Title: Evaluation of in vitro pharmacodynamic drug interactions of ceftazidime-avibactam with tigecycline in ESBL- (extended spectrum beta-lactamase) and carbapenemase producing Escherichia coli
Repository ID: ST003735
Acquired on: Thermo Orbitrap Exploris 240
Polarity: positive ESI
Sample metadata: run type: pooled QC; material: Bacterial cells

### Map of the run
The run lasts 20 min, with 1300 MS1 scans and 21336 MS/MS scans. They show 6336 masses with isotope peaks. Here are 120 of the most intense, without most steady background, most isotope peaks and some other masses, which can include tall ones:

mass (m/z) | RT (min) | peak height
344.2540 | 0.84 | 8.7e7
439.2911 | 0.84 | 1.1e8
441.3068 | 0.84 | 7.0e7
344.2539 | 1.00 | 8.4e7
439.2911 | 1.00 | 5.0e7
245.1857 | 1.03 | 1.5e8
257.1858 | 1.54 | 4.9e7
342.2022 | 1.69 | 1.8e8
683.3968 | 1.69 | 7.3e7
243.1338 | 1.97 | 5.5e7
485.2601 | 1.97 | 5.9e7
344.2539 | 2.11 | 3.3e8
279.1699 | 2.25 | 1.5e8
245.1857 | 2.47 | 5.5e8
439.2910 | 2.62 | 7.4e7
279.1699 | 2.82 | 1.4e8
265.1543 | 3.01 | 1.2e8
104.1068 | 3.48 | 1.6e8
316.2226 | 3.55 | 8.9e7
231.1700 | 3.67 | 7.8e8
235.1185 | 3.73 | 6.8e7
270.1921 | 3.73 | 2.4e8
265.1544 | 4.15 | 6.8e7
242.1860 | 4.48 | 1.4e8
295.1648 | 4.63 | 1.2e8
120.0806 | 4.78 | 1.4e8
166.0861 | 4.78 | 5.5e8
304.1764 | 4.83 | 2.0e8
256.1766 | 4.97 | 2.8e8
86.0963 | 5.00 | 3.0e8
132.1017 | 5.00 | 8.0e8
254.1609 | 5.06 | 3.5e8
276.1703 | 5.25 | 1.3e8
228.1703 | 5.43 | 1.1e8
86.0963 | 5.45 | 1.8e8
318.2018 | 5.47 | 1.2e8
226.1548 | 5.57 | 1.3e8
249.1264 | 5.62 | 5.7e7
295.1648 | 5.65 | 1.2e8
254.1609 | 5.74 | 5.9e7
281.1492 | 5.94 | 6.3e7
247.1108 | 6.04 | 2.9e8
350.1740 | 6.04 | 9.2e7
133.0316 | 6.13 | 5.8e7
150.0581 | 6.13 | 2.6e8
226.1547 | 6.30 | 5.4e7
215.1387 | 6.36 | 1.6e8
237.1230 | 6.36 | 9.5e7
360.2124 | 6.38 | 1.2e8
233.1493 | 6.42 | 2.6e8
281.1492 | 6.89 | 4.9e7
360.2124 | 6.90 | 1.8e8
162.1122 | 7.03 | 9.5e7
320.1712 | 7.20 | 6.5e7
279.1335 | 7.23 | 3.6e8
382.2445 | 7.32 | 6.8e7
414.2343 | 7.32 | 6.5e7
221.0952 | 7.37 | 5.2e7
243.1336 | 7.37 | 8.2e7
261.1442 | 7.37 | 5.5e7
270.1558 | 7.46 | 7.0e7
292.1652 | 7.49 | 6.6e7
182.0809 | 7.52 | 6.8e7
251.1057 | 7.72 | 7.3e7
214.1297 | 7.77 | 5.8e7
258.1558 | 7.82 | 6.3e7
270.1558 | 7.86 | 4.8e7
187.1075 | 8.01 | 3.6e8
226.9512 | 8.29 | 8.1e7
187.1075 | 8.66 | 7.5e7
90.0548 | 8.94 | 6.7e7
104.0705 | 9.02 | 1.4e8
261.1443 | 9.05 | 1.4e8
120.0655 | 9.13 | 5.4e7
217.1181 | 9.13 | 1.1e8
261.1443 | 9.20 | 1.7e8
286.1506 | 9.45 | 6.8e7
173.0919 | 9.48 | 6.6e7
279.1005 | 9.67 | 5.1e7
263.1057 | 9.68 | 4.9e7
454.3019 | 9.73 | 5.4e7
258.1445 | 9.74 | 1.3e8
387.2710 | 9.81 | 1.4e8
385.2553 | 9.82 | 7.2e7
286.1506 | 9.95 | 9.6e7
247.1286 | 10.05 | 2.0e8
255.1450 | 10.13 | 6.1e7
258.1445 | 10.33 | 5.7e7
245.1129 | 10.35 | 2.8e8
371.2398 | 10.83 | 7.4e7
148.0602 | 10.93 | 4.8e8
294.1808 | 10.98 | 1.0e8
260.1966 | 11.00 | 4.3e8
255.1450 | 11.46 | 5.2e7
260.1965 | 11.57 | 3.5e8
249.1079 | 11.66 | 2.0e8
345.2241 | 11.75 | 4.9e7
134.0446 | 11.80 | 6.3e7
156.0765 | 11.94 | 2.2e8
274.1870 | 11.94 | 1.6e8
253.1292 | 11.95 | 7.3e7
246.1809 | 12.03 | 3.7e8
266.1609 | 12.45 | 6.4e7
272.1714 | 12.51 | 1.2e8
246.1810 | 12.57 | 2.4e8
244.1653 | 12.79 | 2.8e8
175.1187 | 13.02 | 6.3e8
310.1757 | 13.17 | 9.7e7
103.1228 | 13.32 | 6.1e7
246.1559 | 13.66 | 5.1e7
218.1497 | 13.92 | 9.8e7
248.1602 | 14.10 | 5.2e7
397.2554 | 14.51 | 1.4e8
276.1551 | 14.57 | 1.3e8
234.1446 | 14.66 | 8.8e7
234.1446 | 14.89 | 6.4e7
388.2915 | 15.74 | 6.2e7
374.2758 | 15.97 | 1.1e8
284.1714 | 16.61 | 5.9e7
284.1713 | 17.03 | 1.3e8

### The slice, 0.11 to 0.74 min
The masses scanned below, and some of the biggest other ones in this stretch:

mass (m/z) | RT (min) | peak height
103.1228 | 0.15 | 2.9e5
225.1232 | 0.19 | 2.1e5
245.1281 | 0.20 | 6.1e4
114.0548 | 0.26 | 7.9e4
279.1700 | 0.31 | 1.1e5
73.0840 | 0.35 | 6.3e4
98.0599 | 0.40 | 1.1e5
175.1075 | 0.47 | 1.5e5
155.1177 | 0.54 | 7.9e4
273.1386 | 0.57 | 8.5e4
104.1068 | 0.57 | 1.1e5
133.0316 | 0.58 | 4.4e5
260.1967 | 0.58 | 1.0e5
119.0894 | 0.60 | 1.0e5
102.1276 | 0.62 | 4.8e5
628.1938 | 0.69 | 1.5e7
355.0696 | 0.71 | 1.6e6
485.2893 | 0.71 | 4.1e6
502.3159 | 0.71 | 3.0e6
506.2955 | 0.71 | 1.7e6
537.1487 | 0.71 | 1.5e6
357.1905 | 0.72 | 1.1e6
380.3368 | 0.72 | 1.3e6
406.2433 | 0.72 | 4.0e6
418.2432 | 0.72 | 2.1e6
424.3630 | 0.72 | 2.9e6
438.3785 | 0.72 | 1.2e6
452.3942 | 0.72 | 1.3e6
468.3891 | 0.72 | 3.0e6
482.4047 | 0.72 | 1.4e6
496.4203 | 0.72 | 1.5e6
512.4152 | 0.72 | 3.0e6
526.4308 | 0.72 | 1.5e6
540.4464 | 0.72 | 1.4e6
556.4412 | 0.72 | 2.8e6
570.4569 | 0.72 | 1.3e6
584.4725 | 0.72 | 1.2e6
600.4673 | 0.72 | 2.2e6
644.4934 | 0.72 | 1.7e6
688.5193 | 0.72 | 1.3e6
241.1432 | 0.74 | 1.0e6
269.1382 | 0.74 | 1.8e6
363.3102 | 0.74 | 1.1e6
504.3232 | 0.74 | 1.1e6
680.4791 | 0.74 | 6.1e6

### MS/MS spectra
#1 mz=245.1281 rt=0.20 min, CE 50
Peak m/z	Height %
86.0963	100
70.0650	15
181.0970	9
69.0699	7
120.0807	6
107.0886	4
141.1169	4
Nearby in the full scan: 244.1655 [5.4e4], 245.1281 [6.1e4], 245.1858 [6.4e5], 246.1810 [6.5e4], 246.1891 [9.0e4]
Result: Tentatively cyclo(L-Phe-D-Pro), O=C1NC(Cc2ccccc2)C(=O)N2CCCC12 or a related isomer (C14H16N2O2, [M+H]+). The spectrum may be mixed.
Structure candidates for C14H16N2O2 [M+H]+, most likely first: cyclo(L-Phe-D-Pro), O=C1NC(Cc2ccccc2)C(=O)N2CCCC12 0.44; none of these 0.56
Peak assignments: 69.0699 C5H9+; 70.0650 C4H8N+; 86.0963 C5H12N+; 120.0807 C8H10N+; 181.0970 C9H13N2O2+ (loss of C5H4)

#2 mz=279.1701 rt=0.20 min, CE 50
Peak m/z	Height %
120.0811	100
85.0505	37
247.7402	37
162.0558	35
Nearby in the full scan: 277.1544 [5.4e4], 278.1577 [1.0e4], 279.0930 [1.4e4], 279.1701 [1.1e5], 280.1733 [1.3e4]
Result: Composition C15H23N2O3+; not identified further. A better scan would help confirm this.

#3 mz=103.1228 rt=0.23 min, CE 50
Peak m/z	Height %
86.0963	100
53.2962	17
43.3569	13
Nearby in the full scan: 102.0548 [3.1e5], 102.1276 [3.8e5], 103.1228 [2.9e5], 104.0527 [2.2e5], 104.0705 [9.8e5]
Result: Likely formula C5H14N2 ([M+H]+, ion C5H15N2+). Likely class: Organonitrogen compounds. A better scan would help confirm this.
Structure candidates for C5H14N2 [M+H]+, most likely first: Dimethylaminopropylamine, CN(C)CCCN 0.29; Cadaverine, NCCCCCN 0.06; N-Isopropylethylenediamine, CC(C)NCCN 0.03; none of these 0.62
Peak assignments: 86.0963 C5H12N+ (loss of NH3)

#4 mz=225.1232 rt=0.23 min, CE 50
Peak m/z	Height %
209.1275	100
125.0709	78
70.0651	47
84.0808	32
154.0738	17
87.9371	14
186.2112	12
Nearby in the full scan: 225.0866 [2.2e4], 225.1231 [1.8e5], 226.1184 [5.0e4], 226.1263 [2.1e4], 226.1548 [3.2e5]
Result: Likely formula C11H16N2O3 ([M+H]+, ion C11H17N2O3+).
Peak assignments: 70.0651 C4H8N+; 84.0808 C5H10N+; 125.0709 C6H9N2O+; 154.0738 C7H10N2O2+•

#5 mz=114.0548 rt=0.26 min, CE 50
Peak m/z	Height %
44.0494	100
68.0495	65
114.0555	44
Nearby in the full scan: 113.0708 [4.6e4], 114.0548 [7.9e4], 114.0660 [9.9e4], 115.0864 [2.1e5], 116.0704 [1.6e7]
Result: Likely formula C5H7NO2 ([M+H]+, ion C5H8NO2+). Likely class: Carboxylic acids and derivatives. The spectrum may be mixed.
Structure candidates for C5H7NO2 [M+H]+, most likely first: 1-Pyrroline-5-carboxylic acid, O=C(O)C1CCC=N1 0.11; Propargylglycine, C#CCC(N)C(=O)O 0.05; Acetic acid, 2-(prop-2-ynylamino)-, C#CCNCC(=O)O 0.05; none of these 0.79
Peak assignments: 44.0494 C2H6N+ (loss of C3H2O2); 68.0495 C4H6N+ (loss of CH2O2); 114.0555 precursor

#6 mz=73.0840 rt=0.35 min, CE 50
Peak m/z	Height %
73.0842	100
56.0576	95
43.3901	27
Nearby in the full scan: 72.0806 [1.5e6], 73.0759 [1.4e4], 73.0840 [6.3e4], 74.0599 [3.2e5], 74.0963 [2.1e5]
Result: Composition C4H10N+; not identified further. What was isolated is the M+1 isotope of that ion.

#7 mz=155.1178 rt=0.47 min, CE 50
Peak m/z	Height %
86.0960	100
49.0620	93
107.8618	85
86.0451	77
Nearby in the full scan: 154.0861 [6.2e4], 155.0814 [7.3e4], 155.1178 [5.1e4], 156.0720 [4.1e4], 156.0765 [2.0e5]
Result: Likely formula C8H14N2O ([M+H]+, ion C8H15N2O+). Some main peaks are unassigned, so the spectrum may be mixed. The spectrum may be mixed.

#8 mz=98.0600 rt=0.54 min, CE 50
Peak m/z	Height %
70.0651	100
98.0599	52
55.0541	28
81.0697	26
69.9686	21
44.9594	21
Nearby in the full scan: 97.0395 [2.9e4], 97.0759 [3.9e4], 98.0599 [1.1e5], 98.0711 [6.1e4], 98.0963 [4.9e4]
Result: Likely formula C5H7NO ([M+H]+, ion C5H8NO+). The spectrum may be mixed.
Peak assignments: 55.0541 C4H7+ (loss of HNCO); 70.0651 C4H8N+ (loss of CO); 98.0599 precursor

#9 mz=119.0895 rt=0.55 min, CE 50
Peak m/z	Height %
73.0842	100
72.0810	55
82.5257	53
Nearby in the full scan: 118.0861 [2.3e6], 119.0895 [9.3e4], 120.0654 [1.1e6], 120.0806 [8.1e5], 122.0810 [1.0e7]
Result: Composition C5H12NO2+; not identified further. What was isolated is the M+1 isotope of that ion.

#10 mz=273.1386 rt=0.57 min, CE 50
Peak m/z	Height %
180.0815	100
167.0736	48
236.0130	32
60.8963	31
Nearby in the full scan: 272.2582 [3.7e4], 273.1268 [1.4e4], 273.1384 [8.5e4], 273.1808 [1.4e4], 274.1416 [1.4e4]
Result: Likely formula C19H16N2 ([M+H]+, ion C19H17N2+). A better scan would help confirm this.
Structure candidates for C19H16N2 [M+H]+, most likely first: 9-(2-pyridin-2-ylethyl)carbazole, c1ccc(CCn2c3ccccc3c3ccccc32)nc1 0.27; 9-(2-pyridin-4-ylethyl)carbazole, c1ccc2c(c1)c1ccccc1n2CCc1ccncc1 0.16; 3-(carbazol-9-ylmethyl)aniline, Nc1cccc(Cn2c3ccccc3c3ccccc32)c1 0.05; none of these 0.52
Peak assignments: 167.0736 C12H9N+•; 180.0815 C13H10N+ (loss of C6H7N)

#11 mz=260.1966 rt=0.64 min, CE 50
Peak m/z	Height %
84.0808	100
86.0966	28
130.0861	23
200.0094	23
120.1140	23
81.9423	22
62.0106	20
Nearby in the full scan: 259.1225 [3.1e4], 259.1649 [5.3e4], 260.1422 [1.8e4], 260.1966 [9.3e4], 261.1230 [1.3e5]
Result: Likely formula C12H25N3O3 ([M+H]+, ion C12H26N3O3+). Likely class: Carboxylic acids and derivatives.
Structure candidates for C12H25N3O3 [M+H]+, most likely first: leucyllysine, CC(C)CC(N)C(=O)NC(CCCCN)C(=O)O 0.10; 2-amino-6-[(2-amino-4-methylpentanoyl)amino]hexanoic acid, CC(C)CC(N)C(=O)NCCCCC(N)C(=O)O 0.05; none of these 0.85
Peak assignments: 84.0808 C5H10N+; 86.0966 C5H12N+; 130.0861 C6H12NO2+

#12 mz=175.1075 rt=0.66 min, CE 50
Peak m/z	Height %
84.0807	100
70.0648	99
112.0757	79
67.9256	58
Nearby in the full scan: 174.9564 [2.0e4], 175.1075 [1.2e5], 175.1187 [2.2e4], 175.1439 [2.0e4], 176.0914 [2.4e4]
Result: Likely formula C7H14N2O3 ([M+H]+, ion C7H15N2O3+). Likely class: Carboxylic acids and derivatives.
Structure candidates for C7H14N2O3 [M+H]+, most likely first: N-epsilon-Formyl-L-lysine, NC(CCCCNC=O)C(=O)O 0.16; 2,5-diamino-6-oxoheptanoic acid, CC(=O)C(N)CCC(N)C(=O)O 0.04; none of these 0.80
Peak assignments: 70.0648 C4H8N+; 84.0807 C5H10N+ (loss of C2H5NO3); 112.0757 C6H10NO+ (loss of CH5NO2)

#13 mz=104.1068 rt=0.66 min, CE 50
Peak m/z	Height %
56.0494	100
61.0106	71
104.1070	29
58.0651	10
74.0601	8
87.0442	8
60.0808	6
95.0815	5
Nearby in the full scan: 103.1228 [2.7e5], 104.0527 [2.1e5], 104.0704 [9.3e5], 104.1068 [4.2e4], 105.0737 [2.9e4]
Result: Composition C5H14NO+; not identified further. Likely class: Organonitrogen compounds.
Peak assignments: 56.0494 C3H6N+; 58.0651 C3H8N+ (loss of C2H6O); 60.0808 C3H10N+ (loss of C2H4O); 74.0601 C3H8NO+ (loss of C2H6); 104.1070 precursor

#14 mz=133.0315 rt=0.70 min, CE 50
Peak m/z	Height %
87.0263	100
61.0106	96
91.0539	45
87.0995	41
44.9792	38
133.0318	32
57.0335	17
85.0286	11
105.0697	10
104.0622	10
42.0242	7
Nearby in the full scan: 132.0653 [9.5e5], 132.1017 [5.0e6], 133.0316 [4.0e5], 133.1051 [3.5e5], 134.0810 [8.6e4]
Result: Likely formula C5H8O2S ([M+H]+, ion C5H9O2S+). The spectrum may be mixed.
Structure candidates for C5H8O2S [M+H]+, most likely first: 3-methylsulfanyloxolan-2-one, CSC1CCOC1=O 0.18; none of these 0.82
Peak assignments: 44.9792 CHS+ (loss of C4H8O2); 57.0335 C3H5O+ (loss of C2H4OS); 61.0106 C2H5S+ (loss of C3H4O2); 85.0286 C4H5O2+ (loss of CH4S); 87.0263 C4H7S+ (loss of CH2O2); 133.0318 precursor

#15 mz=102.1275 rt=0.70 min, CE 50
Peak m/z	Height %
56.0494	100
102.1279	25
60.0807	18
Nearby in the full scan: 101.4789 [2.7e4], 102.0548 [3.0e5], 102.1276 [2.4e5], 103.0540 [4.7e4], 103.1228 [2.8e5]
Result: Likely formula C6H15N ([M+H]+, ion C6H16N+). The spectrum may be mixed.

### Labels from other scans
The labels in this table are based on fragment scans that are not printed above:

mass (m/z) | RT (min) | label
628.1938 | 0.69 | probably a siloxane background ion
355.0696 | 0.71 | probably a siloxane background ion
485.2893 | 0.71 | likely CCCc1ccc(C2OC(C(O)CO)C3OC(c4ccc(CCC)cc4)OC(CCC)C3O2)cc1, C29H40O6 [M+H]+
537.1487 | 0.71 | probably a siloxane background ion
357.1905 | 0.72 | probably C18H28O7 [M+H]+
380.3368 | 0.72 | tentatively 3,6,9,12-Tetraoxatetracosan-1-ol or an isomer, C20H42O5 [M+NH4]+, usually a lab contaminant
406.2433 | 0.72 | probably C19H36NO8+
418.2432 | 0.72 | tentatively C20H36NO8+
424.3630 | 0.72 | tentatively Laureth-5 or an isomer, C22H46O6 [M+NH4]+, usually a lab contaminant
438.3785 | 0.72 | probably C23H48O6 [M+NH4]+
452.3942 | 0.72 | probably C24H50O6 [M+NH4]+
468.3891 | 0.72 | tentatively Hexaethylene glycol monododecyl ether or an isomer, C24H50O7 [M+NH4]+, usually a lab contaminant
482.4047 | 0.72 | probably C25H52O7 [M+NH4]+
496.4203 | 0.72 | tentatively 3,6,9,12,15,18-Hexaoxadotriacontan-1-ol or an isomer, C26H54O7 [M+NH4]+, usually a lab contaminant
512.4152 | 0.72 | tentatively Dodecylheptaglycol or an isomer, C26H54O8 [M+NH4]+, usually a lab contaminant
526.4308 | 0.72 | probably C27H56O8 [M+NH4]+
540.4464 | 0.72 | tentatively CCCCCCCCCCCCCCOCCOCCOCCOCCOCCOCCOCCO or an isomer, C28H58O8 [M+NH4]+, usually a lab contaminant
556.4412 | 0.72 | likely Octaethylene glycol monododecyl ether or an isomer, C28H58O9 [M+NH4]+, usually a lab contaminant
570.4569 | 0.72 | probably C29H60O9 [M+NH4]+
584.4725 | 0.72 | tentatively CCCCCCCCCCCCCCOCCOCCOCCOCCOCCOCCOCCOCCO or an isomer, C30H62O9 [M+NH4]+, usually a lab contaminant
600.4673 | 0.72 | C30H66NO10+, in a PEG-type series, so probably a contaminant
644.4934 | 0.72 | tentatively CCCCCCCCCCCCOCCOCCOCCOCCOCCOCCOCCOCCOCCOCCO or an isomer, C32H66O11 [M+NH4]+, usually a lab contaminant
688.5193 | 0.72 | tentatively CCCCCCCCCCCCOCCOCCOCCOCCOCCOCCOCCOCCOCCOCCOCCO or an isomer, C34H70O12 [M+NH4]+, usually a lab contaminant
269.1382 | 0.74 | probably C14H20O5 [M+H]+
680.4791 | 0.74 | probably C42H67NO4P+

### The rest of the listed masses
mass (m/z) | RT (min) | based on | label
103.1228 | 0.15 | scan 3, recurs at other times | probably C5H14N2 [M+H]+ (perhaps background, or a peak's tail)
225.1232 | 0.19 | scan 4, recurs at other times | probably C11H16N2O3 [M+H]+ (perhaps background, or a peak's tail)
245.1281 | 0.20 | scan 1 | tentatively cyclo(L-Phe-D-Pro) or an isomer, C14H16N2O2 [M+H]+ (the spectrum may be mixed)
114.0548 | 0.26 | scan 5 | probably C5H7NO2 [M+H]+ (the spectrum may be mixed)
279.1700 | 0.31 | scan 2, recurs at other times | probably C15H23N2O3+ (perhaps background, or a peak's tail)
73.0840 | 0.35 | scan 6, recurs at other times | perhaps an isotope peak of C4H10N+ (perhaps background, or a peak's tail)
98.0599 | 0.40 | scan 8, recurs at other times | probably C5H7NO [M+H]+ (the spectrum may be mixed) (perhaps background, or a peak's tail)
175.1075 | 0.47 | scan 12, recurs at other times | probably C7H14N2O3 [M+H]+ (perhaps background, or a peak's tail)
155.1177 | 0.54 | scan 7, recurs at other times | probably C8H14N2O [M+H]+ (the spectrum may be mixed) (perhaps background, or a peak's tail)
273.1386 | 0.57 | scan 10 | probably C19H16N2 [M+H]+
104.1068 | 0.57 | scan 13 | C5H14NO+
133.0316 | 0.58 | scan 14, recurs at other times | probably C5H8O2S [M+H]+ (the spectrum may be mixed) (perhaps background, or a peak's tail)
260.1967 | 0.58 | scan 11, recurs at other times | probably C12H25N3O3 [M+H]+ (perhaps background, or a peak's tail)
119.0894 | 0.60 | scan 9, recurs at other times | perhaps an isotope peak of C5H12NO2+ (perhaps background, or a peak's tail)
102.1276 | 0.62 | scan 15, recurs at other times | probably C6H15N [M+H]+ (the spectrum may be mixed) (perhaps background, or a peak's tail)
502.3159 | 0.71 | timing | probably [M+NH4]+ of the molecule that gives 485.2893 (C29H40O6)
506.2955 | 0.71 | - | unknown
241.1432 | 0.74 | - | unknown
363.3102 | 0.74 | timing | probably [M+H]+ of the molecule that gives 380.3368 (tentatively 3,6,9,12-Tetraoxatetracosan-1-ol or an isomer), usually a lab contaminant
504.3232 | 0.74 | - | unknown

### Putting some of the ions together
- At 0.71 min, 2 masses probably come from one molecule, likely CCCc1ccc(C2OC(C(O)CO)C3OC(c4ccc(CCC)cc4)OC(CCC)C3O2)cc1 (C29H40O6): 485.2893 [M+H]+ and 502.3159 [M+NH4]+.
- At 0.72 min, 2 masses probably come from one molecule, tentatively 3,6,9,12-Tetraoxatetracosan-1-ol or an isomer (C20H42O5), usually a lab contaminant: 380.3368 [M+NH4]+ and 363.3102 [M+H]+.